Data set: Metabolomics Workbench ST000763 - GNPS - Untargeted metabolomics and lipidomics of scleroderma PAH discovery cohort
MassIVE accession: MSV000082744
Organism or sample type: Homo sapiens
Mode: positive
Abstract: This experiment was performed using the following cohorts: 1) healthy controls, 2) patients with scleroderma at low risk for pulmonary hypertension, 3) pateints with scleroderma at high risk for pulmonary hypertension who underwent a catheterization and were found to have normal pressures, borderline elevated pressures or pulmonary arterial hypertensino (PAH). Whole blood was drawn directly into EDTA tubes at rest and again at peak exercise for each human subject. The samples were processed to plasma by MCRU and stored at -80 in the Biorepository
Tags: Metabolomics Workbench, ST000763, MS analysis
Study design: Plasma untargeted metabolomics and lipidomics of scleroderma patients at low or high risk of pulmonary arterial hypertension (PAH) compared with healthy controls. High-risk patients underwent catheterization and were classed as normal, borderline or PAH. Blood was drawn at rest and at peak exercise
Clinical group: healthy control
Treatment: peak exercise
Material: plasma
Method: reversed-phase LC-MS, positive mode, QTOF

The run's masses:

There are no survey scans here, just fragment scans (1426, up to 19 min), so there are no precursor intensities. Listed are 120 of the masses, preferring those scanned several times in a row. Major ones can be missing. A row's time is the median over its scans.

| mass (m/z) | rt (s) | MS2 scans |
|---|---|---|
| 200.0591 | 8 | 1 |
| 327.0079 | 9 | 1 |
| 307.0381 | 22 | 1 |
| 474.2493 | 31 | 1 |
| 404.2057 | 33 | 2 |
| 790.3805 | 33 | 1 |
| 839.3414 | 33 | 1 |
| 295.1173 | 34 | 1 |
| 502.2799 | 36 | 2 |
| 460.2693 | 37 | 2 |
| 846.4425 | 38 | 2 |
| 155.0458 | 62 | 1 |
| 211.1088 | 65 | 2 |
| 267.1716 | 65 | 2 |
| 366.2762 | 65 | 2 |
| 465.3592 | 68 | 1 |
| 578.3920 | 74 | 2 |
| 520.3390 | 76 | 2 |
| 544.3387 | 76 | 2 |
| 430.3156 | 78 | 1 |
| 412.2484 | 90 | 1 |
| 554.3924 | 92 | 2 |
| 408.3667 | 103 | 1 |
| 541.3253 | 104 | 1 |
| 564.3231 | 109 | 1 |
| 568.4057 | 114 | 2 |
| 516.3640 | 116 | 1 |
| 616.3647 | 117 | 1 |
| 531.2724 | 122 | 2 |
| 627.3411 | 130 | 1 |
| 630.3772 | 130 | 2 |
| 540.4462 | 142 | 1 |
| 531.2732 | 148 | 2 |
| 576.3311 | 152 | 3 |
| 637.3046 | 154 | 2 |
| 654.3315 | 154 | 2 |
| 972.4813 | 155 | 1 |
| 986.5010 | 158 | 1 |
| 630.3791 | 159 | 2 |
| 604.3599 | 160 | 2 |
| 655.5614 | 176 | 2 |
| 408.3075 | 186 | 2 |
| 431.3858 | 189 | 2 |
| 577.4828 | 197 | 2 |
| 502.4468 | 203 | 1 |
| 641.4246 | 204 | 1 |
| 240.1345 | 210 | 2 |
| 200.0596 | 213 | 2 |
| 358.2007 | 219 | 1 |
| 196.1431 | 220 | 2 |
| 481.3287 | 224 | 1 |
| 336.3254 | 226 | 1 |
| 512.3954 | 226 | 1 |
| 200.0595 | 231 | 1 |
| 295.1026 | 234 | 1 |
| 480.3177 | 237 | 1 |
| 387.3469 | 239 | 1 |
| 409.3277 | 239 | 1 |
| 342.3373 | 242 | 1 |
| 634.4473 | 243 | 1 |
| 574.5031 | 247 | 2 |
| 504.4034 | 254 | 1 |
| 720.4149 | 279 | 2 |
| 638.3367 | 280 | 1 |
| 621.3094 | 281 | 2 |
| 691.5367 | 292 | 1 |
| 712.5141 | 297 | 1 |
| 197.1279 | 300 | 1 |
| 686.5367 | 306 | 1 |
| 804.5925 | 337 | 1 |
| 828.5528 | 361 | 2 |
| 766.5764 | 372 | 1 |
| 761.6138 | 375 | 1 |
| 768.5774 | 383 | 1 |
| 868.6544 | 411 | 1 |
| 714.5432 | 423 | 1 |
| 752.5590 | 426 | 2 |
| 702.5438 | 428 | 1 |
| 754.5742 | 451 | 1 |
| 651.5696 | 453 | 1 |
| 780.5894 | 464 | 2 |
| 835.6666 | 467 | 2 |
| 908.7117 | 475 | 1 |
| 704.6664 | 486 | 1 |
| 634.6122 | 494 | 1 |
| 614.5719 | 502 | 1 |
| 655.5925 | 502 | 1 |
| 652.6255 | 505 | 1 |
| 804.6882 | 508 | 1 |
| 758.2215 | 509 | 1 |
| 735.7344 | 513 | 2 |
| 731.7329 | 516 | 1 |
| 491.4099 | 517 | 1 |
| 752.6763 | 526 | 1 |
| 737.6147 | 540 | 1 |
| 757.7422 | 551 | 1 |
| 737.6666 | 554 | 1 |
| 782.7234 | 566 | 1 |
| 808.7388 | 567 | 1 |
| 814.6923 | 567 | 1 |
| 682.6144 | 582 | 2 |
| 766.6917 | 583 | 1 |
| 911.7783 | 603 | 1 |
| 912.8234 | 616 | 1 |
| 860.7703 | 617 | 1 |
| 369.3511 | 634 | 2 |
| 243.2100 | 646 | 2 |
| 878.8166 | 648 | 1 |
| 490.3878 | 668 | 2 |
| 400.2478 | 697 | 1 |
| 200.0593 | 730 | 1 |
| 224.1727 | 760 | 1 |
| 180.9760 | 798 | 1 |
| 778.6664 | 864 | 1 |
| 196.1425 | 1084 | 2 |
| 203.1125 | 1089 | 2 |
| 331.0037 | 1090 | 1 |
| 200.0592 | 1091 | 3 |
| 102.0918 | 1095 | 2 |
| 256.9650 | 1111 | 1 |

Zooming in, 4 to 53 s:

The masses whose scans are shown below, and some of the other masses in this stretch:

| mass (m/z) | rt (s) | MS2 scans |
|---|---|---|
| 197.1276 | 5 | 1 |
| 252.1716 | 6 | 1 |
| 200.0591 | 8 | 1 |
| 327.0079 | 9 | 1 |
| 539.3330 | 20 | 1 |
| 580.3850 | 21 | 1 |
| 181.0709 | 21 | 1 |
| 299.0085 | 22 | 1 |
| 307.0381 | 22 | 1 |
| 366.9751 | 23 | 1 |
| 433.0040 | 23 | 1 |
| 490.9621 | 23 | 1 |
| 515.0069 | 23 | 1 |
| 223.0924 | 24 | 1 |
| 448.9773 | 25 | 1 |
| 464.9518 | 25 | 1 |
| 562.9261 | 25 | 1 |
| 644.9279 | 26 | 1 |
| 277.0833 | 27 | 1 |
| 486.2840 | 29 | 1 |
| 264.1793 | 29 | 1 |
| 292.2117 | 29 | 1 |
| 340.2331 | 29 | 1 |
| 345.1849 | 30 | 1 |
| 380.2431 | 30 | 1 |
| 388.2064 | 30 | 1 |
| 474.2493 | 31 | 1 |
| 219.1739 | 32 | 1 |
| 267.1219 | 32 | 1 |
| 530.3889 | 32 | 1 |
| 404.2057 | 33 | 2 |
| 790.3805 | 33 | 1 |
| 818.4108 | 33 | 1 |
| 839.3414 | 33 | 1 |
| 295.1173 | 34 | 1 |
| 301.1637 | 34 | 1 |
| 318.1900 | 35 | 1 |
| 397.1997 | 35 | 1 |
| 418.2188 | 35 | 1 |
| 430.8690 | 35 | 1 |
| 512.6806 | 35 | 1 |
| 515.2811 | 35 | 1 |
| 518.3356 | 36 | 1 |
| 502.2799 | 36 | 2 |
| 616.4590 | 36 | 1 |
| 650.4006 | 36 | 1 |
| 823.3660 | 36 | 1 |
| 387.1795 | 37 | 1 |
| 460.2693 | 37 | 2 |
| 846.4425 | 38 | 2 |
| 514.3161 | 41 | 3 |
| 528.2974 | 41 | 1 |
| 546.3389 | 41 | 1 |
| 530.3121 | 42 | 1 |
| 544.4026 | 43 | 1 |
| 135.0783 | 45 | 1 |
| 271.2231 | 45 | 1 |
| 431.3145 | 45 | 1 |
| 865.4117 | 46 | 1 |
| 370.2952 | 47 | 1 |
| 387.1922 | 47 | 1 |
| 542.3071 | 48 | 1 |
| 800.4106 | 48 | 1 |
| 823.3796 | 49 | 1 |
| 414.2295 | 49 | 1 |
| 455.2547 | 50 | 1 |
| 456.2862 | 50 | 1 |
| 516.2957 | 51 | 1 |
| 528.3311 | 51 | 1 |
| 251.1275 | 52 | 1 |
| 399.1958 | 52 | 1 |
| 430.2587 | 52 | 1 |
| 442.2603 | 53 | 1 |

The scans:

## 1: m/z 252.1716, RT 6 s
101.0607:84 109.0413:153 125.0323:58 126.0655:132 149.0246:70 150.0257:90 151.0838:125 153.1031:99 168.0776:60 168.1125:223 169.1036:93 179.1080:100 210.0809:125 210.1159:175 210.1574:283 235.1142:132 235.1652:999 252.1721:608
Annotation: Fragments with one fitting formula: 168.1125 C8H14N3O+, 153.1031 C8H13N2O+, 126.0655 C5H8N3O+, 101.0607 C5H9O2+. No confident formula. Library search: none.

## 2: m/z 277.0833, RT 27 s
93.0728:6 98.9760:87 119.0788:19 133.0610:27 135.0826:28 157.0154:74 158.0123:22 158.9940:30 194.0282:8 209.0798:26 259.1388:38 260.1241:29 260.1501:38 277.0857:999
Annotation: Tentative composition C16H14NaO3+. This ion alone may not settle the call.

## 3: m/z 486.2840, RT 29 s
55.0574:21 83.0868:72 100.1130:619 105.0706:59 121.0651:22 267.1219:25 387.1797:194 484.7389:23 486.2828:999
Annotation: Fragments with one fitting formula: 105.0706 C8H9+, 100.1130 C6H14N+. Tentative formulas, best first: C28H40NO6+, score 0.49. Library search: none.

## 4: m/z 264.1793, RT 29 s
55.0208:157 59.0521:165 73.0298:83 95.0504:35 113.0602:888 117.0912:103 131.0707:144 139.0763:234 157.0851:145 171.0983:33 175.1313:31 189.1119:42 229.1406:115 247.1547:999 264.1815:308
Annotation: Tentative composition C12H26NO5+.
Annotated peaks: 113.0602 C6H9O2+ | 117.0912 C6H13O2+ | 131.0707 C6H11O3+ | 139.0763 C8H11O2+ | 189.1119 C9H17O4+ | 247.1547 C12H23O5+ | 264.1815 precursor

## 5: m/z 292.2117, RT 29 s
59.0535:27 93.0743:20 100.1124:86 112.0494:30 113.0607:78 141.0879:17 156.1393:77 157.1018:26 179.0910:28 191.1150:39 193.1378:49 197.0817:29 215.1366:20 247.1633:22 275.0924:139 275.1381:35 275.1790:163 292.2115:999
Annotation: Fragments with one fitting formula: 156.1393 C9H18NO+, 100.1124 C6H14N+. No confident formula. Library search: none.

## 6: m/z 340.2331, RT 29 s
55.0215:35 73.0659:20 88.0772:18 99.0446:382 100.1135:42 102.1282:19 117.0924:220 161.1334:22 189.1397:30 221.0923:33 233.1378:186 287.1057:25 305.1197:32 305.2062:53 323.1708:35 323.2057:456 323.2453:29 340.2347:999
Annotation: C15H34NO7+; most likely C15H30O7 as [M+NH4]+. No structure assigned. Class: Carboxylic acids and derivatives.
Chance of each structure for C15H30O7 [M+NH4]+: CCOCCOCCOCCC(=O)OCCOCCOCC (in silico): 0.20 | other: 0.80
Annotated peaks: 99.0446 C5H7O2+ | 161.1334 C12H17+ | 323.2057 C15H31O7+ | 340.2347 precursor

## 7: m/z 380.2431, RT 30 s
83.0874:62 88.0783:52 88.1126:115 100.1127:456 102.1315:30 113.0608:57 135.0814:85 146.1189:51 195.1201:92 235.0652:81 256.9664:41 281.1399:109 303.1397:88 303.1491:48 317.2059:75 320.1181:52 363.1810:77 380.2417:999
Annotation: Tentative composition C21H34NO5+.
Annotated peaks: 88.1126 C5H14N+ | 100.1127 C6H14N+ | 113.0608 C6H9O2+ | 135.0814 C9H11O+ | 281.1399 C15H21O5+ | 380.2417 precursor

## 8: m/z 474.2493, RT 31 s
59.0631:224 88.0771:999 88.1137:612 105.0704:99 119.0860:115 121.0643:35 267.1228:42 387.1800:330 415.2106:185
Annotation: Fragments with one fitting formula: 119.0860 C9H11+, 105.0704 C8H9+. No confident formula. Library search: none.

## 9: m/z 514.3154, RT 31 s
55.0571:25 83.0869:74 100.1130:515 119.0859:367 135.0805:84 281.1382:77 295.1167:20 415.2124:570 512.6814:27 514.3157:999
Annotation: Tentative formulas, best first: C30H44NO6+, score 0.60. Assuming C30H44NO6+: assigned ions: 415.2124 C24H31O6+, 281.1382 C15H21O5+, 135.0805 C9H11O+, 119.0859 C9H11+, 100.1130 C6H14N+. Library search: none.

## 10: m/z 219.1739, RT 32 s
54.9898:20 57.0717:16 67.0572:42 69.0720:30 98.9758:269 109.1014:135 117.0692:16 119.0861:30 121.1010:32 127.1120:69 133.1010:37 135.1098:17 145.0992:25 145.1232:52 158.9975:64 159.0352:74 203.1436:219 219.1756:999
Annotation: C15H23O+; most likely C15H22O as [M+H]+. No structure assigned.

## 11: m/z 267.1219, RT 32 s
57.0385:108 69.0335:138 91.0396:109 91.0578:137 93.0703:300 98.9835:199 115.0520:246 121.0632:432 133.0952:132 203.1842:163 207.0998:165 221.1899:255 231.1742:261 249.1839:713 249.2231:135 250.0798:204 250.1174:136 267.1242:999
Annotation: Tentative composition C14H19O5+. A better scan would help confirm this. Some main peaks are unassigned, so the spectrum may be mixed.

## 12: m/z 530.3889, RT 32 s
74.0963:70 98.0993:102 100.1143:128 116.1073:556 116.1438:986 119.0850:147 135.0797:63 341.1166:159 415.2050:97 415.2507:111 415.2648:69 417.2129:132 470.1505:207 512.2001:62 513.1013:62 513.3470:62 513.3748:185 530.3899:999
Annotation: Tentative composition C25H56NO10+. This spectrum alone may not be enough to confirm it.
Annotated peaks: 119.0850 C9H11+ | 135.0797 C9H11O+ | 530.3899 precursor

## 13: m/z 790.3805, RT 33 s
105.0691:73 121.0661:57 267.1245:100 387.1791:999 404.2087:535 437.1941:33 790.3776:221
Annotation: Tentative composition C44H56NO12+. This ion alone may not settle the call.
Annotated peaks: 105.0691 C8H9+ | 267.1245 C14H19O5+ | 387.1791 C22H27O6+ | 404.2087 C22H30NO6+ | 790.3776 precursor

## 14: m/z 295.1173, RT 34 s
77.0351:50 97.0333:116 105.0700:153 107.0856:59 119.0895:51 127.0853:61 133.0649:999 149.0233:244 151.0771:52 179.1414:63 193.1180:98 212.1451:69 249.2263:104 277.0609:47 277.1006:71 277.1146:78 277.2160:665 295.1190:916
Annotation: C15H19O6+; most likely C15H18O6 as [M+H]+. No structure assigned. A better scan would help confirm this.
Annotated peaks: 105.0700 C8H9+ | 107.0856 C8H11+ | 133.0649 C9H9O+ | 149.0233 C8H5O3+ | 295.1190 precursor

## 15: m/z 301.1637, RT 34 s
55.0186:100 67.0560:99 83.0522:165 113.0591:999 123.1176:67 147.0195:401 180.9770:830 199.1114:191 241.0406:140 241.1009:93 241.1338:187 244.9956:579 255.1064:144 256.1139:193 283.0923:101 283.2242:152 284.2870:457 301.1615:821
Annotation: Fragments with one fitting formula: 123.1176 C9H15+, 55.0186 C3H3O+. No confident formula. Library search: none.

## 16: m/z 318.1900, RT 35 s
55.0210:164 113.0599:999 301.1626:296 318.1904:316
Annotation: Tentative formulas, best first: C15H28NO6+, score 0.63. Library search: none.

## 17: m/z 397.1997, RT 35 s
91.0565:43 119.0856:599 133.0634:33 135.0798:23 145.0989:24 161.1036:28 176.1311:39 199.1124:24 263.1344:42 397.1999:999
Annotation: Composition C24H29O5+; not identified further. A better scan would help confirm this.
Chance of each structure for C24H30O6 [M+H-H2O]+: Dimethyldibenzylidene sorbitol, Cc1ccc(C2OC3COC(c4ccc(C)c(C)c4)OC3C(C(O)CO)O2)cc1C: 0.17 | Cc1ccc(C)c(C2OC3COC(c4cc(C)ccc4C)OC3C(C(O)CO)O2)c1: 0.06 | other: 0.77
Annotated peaks: 119.0856 C9H11+ | 397.1999 precursor

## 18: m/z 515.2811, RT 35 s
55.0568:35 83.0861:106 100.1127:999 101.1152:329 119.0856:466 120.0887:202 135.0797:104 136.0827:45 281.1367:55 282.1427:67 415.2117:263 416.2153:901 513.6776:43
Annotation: Fragments with one fitting formula: 119.0856 C9H11+, 100.1127 C6H14N+, 83.0861 C6H11+. No confident formula. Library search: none.

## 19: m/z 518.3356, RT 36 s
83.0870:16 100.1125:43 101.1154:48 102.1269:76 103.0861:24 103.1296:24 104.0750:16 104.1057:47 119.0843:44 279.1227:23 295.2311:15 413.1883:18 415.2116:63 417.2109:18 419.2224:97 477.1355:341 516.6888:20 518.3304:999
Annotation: Fragments with one fitting formula: 103.0861 C4H11N2O+, 102.1269 C6H16N+, 100.1125 C6H14N+. No confident formula. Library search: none.

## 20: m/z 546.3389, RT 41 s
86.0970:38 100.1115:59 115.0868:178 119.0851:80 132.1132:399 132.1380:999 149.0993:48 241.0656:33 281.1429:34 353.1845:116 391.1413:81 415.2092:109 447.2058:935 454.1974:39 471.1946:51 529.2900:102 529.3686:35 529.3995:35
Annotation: Fragments with one fitting formula: 132.1380 C7H18NO+, 132.1132 C5H14N3O+, 119.0851 C9H11+, 115.0868 C5H11N2O+, 100.1115 C6H14N+. No confident formula. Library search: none.

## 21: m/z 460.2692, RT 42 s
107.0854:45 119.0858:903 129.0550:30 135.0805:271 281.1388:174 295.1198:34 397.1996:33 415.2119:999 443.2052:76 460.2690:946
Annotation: Tentative composition C26H38NO6+.
Annotated peaks: 107.0854 C8H11+ | 119.0858 C9H11+ | 135.0805 C9H11O+ | 281.1388 C15H21O5+ | 415.2119 C24H31O6+ | 460.2690 precursor

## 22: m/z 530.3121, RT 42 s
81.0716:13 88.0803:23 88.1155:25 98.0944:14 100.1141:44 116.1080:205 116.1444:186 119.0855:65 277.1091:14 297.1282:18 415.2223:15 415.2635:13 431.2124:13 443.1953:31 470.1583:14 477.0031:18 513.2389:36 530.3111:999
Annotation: Fragments with one fitting formula: 119.0855 C9H11+, 116.1444 C7H18N+, 116.1080 C6H14NO+. No confident formula. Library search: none.

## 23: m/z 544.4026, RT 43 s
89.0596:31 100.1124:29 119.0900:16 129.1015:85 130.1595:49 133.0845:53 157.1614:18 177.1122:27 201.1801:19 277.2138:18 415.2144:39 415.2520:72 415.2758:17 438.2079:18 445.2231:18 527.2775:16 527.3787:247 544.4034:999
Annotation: Tentative composition C26H58NO10+. This spectrum alone may not be enough to confirm it.
Annotated peaks: 89.0596 C4H9O2+ | 177.1122 C8H17O4+ | 415.2520 C18H39O10+ | 527.3787 C26H55O10+ | 544.4034 precursor

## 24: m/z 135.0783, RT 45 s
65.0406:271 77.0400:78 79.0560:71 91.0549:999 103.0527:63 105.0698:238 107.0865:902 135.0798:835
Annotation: C9H11O+; most likely C9H10O as [M+H]+. No structure assigned.
Chance of each structure for C9H10O [M+H]+: Phenylacetone, CC(=O)Cc1ccccc1: 0.21 | 2,4-Dimethylbenzaldehyde, Cc1ccc(C=O)c(C)c1: 0.12 | 3,4-Dimethylbenzaldehyde, Cc1ccc(C=O)cc1C: 0.03 | other: 0.64
Annotated peaks: 91.0549 C7H7+ | 105.0698 C8H9+ | 107.0865 C8H11+ | 135.0798 precursor

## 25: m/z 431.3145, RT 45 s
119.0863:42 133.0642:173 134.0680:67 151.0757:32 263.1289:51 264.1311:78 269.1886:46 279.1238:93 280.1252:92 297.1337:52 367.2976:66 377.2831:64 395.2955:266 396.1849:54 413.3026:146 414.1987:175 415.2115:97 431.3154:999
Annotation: [M+H]+ of C27H42O4, probably CC(CCCC(C)C1CCC2C3C(O)CC4=CC(=O)CCC4(C)C3CCC12C)C(=O)O.

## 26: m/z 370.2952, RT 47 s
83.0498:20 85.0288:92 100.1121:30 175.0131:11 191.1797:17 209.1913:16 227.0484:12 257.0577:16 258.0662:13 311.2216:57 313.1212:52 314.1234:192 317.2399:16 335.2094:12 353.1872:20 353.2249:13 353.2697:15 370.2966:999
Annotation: Composition C21H40NO4+; not identified further.

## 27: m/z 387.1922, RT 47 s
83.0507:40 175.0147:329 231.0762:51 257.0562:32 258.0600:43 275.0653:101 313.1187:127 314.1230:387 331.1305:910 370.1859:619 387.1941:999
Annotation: Tentative composition C21H27N2O5+. A better scan would help confirm this.
Annotated peaks: 231.0762 C12H11N2O3+ | 275.0653 C13H11N2O5+ | 313.1187 C17H17N2O4+ | 331.1305 C17H19N2O5+ | 387.1941 precursor

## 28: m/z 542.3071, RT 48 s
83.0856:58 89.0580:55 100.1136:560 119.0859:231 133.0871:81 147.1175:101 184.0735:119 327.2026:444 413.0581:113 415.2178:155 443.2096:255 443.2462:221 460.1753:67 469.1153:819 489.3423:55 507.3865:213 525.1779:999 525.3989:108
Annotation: Fragments with one fitting formula: 147.1175 C11H15+, 119.0859 C9H11+, 83.0856 C6H11+. No confident formula. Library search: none.

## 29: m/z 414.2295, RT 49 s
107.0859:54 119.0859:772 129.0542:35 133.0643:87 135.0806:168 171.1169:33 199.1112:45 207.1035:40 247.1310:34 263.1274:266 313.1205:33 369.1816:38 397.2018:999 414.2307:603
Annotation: C24H32NO5+; most likely C24H28O5 as [M+NH4]+. No structure assigned.
Annotated peaks: 107.0859 C8H11+ | 119.0859 C9H11+ | 133.0643 C9H9O+ | 135.0806 C9H11O+ | 199.1112 C14H15O+ | 263.1274 C15H19O4+ | 397.2018 C24H29O5+ | 414.2307 precursor

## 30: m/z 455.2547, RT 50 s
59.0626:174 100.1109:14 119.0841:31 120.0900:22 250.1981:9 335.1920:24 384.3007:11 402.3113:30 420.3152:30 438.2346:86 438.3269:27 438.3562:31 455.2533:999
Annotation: Composition C26H35N2O5+; not identified further. This ion alone may not settle the call.

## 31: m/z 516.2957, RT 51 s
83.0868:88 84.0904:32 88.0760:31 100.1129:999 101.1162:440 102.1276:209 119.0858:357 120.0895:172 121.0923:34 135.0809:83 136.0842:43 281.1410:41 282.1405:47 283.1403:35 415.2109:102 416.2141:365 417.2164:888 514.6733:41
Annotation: Fragments with one fitting formula: 135.0809 C9H11O+, 119.0858 C9H11+, 102.1276 C6H16N+, 100.1129 C6H14N+. No confident formula. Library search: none.

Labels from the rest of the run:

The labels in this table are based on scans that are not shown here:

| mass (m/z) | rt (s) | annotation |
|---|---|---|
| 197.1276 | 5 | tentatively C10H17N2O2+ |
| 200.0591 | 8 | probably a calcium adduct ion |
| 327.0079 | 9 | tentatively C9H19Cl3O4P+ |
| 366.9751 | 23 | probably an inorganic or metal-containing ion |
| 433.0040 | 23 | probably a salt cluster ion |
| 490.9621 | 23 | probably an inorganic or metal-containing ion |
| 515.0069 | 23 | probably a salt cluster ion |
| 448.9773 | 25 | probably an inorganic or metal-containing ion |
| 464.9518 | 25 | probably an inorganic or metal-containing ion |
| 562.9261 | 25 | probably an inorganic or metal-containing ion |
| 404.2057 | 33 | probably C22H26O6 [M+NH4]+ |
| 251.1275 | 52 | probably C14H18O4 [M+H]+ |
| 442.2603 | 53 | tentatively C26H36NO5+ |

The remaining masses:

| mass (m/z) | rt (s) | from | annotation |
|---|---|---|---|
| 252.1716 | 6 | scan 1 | unlabelled |
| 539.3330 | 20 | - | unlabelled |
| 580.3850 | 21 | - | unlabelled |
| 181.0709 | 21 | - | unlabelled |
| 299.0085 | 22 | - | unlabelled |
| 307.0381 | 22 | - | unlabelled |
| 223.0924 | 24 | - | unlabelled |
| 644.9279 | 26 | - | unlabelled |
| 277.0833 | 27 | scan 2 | tentatively C16H14NaO3+ |
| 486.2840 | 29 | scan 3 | unlabelled |
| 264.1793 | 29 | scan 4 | tentatively C12H26NO5+ |
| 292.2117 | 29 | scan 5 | unlabelled |
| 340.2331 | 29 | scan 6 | probably C15H30O7 [M+NH4]+ |
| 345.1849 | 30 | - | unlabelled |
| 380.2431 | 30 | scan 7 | tentatively C21H34NO5+ |
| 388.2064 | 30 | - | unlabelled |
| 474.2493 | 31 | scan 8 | unlabelled |
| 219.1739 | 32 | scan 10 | probably C15H22O [M+H]+ |
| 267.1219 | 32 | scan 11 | tentatively C14H19O5+ (the spectrum may be mixed) |
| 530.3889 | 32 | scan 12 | tentatively C25H56NO10+ |
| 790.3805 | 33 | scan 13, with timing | probably [2M+NH4]+ of the molecule that gives 404.2057 (C22H26O6) |
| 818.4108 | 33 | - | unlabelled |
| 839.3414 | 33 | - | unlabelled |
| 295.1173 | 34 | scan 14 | probably C15H18O6 [M+H]+ |
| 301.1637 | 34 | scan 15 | unlabelled |
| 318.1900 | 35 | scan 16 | unlabelled |
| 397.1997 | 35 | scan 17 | probably C24H29O5+ |
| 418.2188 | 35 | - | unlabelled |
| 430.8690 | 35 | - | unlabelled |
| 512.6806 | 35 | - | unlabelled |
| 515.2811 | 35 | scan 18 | unlabelled |
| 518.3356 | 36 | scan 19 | unlabelled |
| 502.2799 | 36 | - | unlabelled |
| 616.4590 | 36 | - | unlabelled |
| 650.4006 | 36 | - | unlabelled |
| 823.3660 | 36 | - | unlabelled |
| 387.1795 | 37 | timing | probably [M+H]+ of the molecule that gives 404.2057 (C22H26O6) |
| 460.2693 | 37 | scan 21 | tentatively C26H38NO6+ |
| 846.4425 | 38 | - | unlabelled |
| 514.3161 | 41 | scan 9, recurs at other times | unlabelled (perhaps background, or a peak's tail) |
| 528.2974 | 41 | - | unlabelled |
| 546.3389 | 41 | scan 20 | unlabelled |
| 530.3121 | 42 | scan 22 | unlabelled |
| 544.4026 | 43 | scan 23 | tentatively C26H58NO10+ |
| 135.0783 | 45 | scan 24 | probably C9H10O [M+H]+ |
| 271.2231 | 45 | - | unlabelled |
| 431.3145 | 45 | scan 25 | likely CC(CCCC(C)C1CCC2C3C(O)CC4=CC(=O)CCC4(C)C3CCC12C)C(=O)O, C27H42O4 [M+H]+ |
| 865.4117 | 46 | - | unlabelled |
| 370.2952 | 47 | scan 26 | probably C21H40NO4+ |
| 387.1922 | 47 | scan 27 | tentatively C21H27N2O5+ |
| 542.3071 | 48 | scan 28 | unlabelled |
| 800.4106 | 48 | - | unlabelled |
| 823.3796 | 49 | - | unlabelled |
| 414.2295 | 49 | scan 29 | probably C24H28O5 [M+NH4]+ |
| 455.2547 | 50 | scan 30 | probably C26H35N2O5+ |
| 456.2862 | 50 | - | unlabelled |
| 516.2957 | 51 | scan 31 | unlabelled |
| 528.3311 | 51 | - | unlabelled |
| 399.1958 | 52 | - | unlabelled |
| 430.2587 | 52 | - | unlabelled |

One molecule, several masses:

- At 33 s, 3 masses probably come from one molecule, C22H26O6: 404.2057 [M+NH4]+, 387.1795 [M+H]+ and 790.3805 [2M+NH4]+.